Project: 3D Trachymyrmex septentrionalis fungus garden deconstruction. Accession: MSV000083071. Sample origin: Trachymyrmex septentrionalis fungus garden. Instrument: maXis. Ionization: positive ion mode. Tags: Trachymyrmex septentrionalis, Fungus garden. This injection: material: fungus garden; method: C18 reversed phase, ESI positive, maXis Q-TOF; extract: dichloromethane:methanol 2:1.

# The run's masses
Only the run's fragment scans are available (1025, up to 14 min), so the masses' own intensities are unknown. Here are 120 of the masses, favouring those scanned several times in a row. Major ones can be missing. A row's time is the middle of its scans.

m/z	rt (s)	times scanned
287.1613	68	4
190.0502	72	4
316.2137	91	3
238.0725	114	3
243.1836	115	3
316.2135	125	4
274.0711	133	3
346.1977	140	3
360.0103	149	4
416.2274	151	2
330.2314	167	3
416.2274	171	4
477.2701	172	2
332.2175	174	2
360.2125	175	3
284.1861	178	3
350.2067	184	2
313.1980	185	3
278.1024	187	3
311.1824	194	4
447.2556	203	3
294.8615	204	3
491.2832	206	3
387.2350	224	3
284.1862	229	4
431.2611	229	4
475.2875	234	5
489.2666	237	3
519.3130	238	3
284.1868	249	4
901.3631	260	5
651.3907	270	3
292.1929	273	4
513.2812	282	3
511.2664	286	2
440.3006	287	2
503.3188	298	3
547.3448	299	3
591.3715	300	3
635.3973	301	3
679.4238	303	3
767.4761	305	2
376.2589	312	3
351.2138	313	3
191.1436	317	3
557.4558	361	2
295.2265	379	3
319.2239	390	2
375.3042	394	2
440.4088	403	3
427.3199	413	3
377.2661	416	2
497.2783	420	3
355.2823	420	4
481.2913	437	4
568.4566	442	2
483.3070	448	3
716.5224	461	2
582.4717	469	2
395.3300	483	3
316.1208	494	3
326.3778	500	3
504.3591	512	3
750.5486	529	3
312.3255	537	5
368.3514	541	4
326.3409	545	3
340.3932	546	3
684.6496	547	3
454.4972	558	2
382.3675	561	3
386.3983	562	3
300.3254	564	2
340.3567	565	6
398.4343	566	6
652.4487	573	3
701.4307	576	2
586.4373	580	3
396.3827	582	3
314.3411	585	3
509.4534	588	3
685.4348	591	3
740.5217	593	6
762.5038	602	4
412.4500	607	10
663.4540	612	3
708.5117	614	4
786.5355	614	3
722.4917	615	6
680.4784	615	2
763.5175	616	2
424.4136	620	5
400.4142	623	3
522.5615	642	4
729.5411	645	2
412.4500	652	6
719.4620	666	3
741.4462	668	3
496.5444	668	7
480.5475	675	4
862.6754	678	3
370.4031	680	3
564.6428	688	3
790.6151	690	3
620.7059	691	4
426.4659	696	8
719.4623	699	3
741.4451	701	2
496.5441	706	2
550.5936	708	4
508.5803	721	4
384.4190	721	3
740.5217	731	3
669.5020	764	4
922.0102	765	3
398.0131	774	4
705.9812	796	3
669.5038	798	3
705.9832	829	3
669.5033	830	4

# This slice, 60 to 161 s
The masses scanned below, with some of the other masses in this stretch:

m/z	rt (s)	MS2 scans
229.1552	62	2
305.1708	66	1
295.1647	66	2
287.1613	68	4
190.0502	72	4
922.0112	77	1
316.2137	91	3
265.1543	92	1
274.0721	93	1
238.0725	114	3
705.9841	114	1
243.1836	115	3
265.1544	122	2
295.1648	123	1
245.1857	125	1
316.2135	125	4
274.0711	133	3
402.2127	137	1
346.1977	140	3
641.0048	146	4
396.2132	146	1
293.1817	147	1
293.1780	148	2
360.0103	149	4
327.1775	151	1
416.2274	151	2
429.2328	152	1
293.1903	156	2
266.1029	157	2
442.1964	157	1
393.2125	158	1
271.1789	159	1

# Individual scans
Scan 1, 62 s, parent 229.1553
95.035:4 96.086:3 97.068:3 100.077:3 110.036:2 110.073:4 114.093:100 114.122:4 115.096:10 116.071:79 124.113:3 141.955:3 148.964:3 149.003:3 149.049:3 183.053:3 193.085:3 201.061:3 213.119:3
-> C11H21N2O3+; most likely C11H20N2O3 as [M+H]+. No structure assigned. A better scan would help confirm this. (p = 0.76).
Annotated peaks: 116.071: C5H10NO2+ | 114.093: C6H12NO+

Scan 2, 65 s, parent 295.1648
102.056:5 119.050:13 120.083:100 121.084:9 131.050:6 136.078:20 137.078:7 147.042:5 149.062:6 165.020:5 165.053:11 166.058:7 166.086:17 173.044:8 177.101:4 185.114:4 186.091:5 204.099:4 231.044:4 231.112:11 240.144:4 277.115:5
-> Ion formula probably C15H23N2O4+. A better scan would help confirm this. Some main peaks are unassigned, so the spectrum may be mixed.

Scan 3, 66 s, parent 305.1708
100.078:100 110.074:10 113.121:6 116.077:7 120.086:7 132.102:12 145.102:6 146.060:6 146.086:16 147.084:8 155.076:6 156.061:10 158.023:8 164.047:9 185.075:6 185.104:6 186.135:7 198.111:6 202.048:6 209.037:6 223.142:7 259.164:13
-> Ion formula probably C13H25N2O6+. This ion alone may not settle the call. Some main peaks are unassigned, so the spectrum may be mixed.

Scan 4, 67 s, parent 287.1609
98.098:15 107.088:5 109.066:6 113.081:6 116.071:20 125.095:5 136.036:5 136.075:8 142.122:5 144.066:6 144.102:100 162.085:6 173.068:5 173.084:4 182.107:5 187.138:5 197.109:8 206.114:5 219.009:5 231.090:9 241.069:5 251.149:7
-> C13H23N2O5+; most likely C13H22N2O5 as [M+H]+. No structure assigned. A better scan would help confirm this. (p = 0.81).
Annotated peaks: 197.109: C13H13N2+ | 144.102: C7H14NO2+ | 144.066: C6H10NO3+ | 136.075: C8H10NO+ | 116.071: C5H10NO2+ | 109.066: C7H9O+ | 98.098: C6H12N+

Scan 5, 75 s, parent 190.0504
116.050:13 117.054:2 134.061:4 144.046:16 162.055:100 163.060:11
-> Likely Kynurenic acid, O=C(O)c1cc(=O)c2ccccc2[nH]1 (C10H7NO3, [M+H]+). (p = 0.80). Likely class: Quinolines and derivatives.
Annotated peaks: 162.055: C9H8NO2+ loss of CO | 144.046: C9H6NO+ loss of CH2O2 | 134.061: C8H8NO+ loss of C2O2 | 116.050: C8H6N+ loss of C2H2O3
Structure candidates for C10H7NO3 [M+H]+, most likely first: Kynurenic acid, O=C(O)c1cc(=O)c2ccccc2[nH]1: 0.80 | 8-hydroxy-2-quinolinecarboxylic acid, O=C(O)c1ccc2cccc(O)c2n1: 0.05 | none of these: 0.15

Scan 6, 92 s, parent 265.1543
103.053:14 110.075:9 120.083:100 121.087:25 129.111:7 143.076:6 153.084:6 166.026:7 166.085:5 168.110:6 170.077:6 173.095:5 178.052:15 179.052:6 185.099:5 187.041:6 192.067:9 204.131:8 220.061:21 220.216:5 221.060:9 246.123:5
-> C14H21N2O3+; most likely C14H20N2O3 as [M+H]+. No structure assigned. Some main peaks are unassigned, so the spectrum may be mixed.

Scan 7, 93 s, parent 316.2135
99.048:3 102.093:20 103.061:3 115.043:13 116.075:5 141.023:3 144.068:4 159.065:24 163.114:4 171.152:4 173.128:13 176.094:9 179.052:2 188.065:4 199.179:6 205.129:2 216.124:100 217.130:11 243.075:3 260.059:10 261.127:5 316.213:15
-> Tentatively COC(=O)CCC(=O)OCCN1C(C)(C)CC(O)CC1(C)C (C16H29NO5, [M+H]+). A better scan would help confirm this. (p = 0.61).
Annotated peaks: 316.213: C16H30NO5+ precursor | 216.124: C10H18NO4+ | 159.065: C7H11O4+ | 115.043: C8H5N+•
Structure candidates for C16H29NO5 [M+H]+, most likely first: COC(=O)CCC(=O)OCCN1C(C)(C)CC(O)CC1(C)C: 0.61 | C=C(CC(=O)OC)OOCCN1C(C)(C)CC(O)CC1(C)C: 0.03 | none of these: 0.36

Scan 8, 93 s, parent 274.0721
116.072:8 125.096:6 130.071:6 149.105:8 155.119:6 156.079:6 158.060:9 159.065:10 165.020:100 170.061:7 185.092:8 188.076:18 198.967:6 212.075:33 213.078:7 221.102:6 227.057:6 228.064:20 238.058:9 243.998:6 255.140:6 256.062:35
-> C14H12NO5+; most likely C14H11NO5 as [M+H]+. No structure assigned. A better scan would help confirm this. (p = 0.80).
Annotated peaks: 256.062: C14H10NO4+ loss of H2O | 170.061: C11H8NO+ | 165.020: C8H5O4+ | 158.060: C10H8NO+

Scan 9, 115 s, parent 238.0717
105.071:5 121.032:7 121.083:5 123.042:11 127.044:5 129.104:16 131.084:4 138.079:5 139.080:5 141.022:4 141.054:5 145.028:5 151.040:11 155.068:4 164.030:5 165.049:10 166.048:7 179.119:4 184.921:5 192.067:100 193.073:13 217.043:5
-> Ion formula probably C11H12NO5+. (p = 0.58).
Annotated peaks: 192.067: C10H10NO3+ loss of CH2O2 | 151.040: C8H7O3+ loss of C3H5NO2 | 105.071: C8H9+

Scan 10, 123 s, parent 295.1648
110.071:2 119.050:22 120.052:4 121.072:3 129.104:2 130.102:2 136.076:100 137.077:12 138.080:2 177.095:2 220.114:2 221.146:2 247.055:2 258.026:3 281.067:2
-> [M+H]+ of C15H22N2O4; a weak lead is H-Tyr-Ile-OH, CCC(C)C(NC(=O)C(N)Cc1ccc(O)cc1)C(=O)O or something close to it. (p = 0.54). Likely class: Carboxylic acids and derivatives. A better scan would help confirm this.
Annotated peaks: 136.076: C8H10NO+ | 119.050: C8H7O+

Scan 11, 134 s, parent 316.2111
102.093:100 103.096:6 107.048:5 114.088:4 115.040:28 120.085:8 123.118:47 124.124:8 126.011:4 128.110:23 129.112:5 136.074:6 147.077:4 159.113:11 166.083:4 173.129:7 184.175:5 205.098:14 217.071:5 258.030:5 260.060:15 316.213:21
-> Ion formula C16H30NO5+; adduct and structure open. A better scan would help confirm this. Some main peaks are unassigned, so the spectrum may be mixed.

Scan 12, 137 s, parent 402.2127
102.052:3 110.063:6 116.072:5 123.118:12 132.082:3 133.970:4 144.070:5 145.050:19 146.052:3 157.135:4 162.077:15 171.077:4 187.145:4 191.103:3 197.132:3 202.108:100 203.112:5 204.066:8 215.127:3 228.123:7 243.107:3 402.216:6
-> C20H28N5O4+; most likely C20H27N5O4 as [M+H]+. No structure assigned. A better scan would help confirm this. (p = 0.74).
Annotated peaks: 402.216: C20H28N5O4+ precursor | 228.123: C11H18NO4+ | 204.066: C11H10NO3+ | 145.050: C6H9O4+ | 123.118: C9H15+ | 116.072: C5H10NO2+

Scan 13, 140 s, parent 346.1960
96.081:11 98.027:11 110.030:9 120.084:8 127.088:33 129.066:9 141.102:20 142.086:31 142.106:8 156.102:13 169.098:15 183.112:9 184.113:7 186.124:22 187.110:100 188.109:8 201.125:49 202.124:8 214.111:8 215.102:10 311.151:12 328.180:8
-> Ion formula probably C15H28N3O6+. A better scan would help confirm this. (p = 0.78).
Annotated peaks: 215.102: C9H15N2O4+ | 202.124: C13H16NO+ | 201.125: C9H17N2O3+ | 187.110: C8H15N2O3+ | 186.124: C8H16N3O2+ | 184.113: C13H14N+ | 183.112: C9H15N2O2+ | 169.098: C8H13N2O2+ | 156.102: C8H14NO2+ | 141.102: C7H13N2O+ | 129.066: C5H9N2O2+ | 96.081: C6H10N+
Structure candidates for C15H27N3O6 [M+H]+, most likely first: Val-Asp-Ile, CCC(C)C(NC(=O)C(CC(=O)O)NC(=O)C(N)C(C)C)C(=O)O: 0.13 | Leu-Asp-Val, CC(C)CC(N)C(=O)NC(CC(=O)O)C(=O)NC(C(=O)O)C(C)C: 0.12 | Ile-Asp-Val, CCC(C)C(N)C(=O)NC(CC(=O)O)C(=O)NC(C(=O)O)C(C)C: 0.04 | Asp-Val-Leu, CC(C)CC(NC(=O)C(NC(=O)C(N)CC(=O)O)C(C)C)C(=O)O: 0.04 | Asp-Val-Ile, CCC(C)C(NC(=O)C(NC(=O)C(N)CC(=O)O)C(C)C)C(=O)O: 0.03 | none of these: 0.64

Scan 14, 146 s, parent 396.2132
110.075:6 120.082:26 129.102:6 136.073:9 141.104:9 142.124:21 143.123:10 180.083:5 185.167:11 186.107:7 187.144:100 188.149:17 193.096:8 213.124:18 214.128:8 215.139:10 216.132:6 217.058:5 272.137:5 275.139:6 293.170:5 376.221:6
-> Ion formula probably C19H30N3O6+. (p = 0.58).
Annotated peaks: 293.170: C12H25N2O6+ | 275.139: C15H19N2O3+ | 215.139: C10H19N2O3+ | 213.124: C10H17N2O3+ | 187.144: C9H19N2O2+ | 185.167: C10H21N2O+ | 180.083: C13H10N+ | 142.124: C8H16NO+ | 129.102: C6H13N2O+ | 120.082: C8H10N+
Structure candidates for C19H29N3O6 [M+H]+, most likely first: Thr-Ile-Tyr, CCC(C)C(NC(=O)C(N)C(C)O)C(=O)NC(Cc1ccc(O)cc1)C(=O)O: 0.10 | Thr-Leu-Tyr, CC(C)CC(NC(=O)C(N)C(C)O)C(=O)NC(Cc1ccc(O)cc1)C(=O)O: 0.08 | none of these: 0.82

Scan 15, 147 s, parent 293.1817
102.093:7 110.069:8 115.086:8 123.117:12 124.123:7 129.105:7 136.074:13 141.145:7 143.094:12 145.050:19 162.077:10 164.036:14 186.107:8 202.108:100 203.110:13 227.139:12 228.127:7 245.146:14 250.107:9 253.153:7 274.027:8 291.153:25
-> By mass alone: 115.086 C5H11N2O+. Formula: undetermined. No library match.

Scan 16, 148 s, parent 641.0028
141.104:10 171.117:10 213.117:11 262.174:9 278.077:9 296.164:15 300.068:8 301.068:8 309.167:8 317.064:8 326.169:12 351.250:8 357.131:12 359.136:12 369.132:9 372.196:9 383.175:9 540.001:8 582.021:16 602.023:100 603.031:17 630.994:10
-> By mass alone: 171.117 C13H15+. Formula: undetermined. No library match.

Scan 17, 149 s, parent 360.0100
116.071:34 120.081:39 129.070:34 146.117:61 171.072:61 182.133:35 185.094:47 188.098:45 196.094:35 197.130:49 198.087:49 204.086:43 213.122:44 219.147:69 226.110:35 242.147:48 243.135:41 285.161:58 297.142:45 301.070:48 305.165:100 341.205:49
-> By mass alone: 129.070 C10H9+, 120.081 C8H10N+, 116.071 C5H10NO2+. Often a marker: 120.081 (phenylalanine immonium); isomers are possible. Formula: undetermined. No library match.

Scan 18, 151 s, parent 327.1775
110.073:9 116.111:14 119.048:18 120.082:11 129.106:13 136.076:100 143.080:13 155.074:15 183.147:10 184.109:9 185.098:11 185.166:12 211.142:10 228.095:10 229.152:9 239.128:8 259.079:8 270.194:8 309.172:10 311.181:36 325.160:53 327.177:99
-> By mass alone: 120.082 C8H10N+. Formula: undetermined. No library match.

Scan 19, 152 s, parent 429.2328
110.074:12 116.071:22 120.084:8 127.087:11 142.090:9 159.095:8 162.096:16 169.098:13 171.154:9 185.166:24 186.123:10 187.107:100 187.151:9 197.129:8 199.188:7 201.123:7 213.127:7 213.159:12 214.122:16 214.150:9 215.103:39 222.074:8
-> Ion formula probably C19H33N4O7+. (p = 0.54).
Annotated peaks: 215.103: C9H15N2O4+ | 201.123: C9H17N2O3+ | 197.129: C10H17N2O2+ | 187.107: C8H15N2O3+ | 185.166: C10H21N2O+ | 169.098: C8H13N2O2+ | 127.087: C6H11N2O+ | 116.071: C5H10NO2+

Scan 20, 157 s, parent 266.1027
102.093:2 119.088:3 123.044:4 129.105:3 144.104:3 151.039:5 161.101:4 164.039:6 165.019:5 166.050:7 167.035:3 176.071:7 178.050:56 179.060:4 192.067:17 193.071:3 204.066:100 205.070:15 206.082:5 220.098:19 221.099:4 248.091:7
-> Tentatively Meyeroguilline A, O=C(O)CCCCN1Cc2c(O)cc(O)cc2C1=O (C13H15NO5, [M+H]+). (p = 0.64).
Annotated peaks: 248.091: C13H14NO4+ loss of H2O | 220.098: C12H14NO3+ loss of CH2O2 | 206.082: C11H12NO3+ loss of C2H4O2 | 204.066: C11H10NO3+ loss of C2H6O2 | 192.067: C10H10NO3+ loss of C3H6O2 | 178.050: C9H8NO3+ loss of C4H8O2 | 176.071: C10H10NO2+ loss of C3H6O3 | 166.050: C8H8NO3+ | 165.019: C8H5O4+ | 151.039: C8H7O3+ | 123.044: C7H7O2+
Structure candidates for C13H15NO5 [M+H]+, most likely first: Meyeroguilline A, O=C(O)CCCCN1Cc2c(O)cc(O)cc2C1=O: 0.64 | none of these: 0.36

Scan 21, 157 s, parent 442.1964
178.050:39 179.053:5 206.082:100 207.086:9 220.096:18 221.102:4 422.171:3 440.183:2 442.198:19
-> Ion formula probably C23H28N3O6+. (p = 0.79).
Annotated peaks: 442.198: C23H28N3O6+ precursor | 220.096: C12H14NO3+ | 206.082: C11H12NO3+ | 178.050: C9H8NO3+

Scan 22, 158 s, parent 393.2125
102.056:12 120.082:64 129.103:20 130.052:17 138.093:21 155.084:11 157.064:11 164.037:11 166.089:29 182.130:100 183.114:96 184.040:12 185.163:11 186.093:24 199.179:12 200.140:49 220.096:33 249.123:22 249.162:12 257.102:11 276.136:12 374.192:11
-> By mass alone: 138.093 C8H12NO+, 129.103 C6H13N2O+, 102.056 C4H8NO2+. Formula: undetermined. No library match.

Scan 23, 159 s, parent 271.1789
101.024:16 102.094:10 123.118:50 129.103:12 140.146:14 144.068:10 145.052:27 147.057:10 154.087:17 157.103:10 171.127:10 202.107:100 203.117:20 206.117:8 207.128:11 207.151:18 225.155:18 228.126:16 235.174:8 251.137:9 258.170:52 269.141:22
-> Neutral losses: C5H8 to 203.117. By mass alone: 123.118 C9H15+. Formula: undetermined. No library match.

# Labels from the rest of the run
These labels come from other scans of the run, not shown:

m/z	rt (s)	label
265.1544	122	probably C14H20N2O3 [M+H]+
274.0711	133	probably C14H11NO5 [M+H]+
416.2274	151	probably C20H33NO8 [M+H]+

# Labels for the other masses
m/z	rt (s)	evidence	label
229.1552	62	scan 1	probably C11H20N2O3 [M+H]+
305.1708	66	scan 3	tentatively C13H25N2O6+ (the spectrum may be mixed)
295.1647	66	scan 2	tentatively C15H23N2O4+ (the spectrum may be mixed)
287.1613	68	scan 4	probably C13H22N2O5 [M+H]+
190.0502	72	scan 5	likely Kynurenic acid, C10H7NO3 [M+H]+
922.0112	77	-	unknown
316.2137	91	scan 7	tentatively COC(=O)CCC(=O)OCCN1C(C)(C)CC(O)CC1(C)C, C16H29NO5 [M+H]+, usually a lab contaminant
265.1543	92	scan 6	probably C14H20N2O3 [M+H]+ (the spectrum may be mixed)
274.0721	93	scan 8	probably C14H11NO5 [M+H]+
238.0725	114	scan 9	tentatively C11H12NO5+
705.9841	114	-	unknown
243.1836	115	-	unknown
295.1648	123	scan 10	tentatively H-Tyr-Ile-OH or an isomer, C15H22N2O4 [M+H]+
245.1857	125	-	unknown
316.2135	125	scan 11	probably C16H30NO5+ (the spectrum may be mixed)
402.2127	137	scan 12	probably C20H27N5O4 [M+H]+
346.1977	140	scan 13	tentatively C15H28N3O6+
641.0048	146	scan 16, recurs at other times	unknown (perhaps background, or a peak's tail)
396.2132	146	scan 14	tentatively C19H30N3O6+
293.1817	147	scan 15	unknown
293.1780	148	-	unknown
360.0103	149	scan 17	unknown
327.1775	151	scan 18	unknown
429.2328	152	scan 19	tentatively C19H33N4O7+
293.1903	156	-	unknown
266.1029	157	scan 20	tentatively Meyeroguilline A, C13H15NO5 [M+H]+
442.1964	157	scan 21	tentatively C23H28N3O6+
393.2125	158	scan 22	unknown
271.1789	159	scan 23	unknown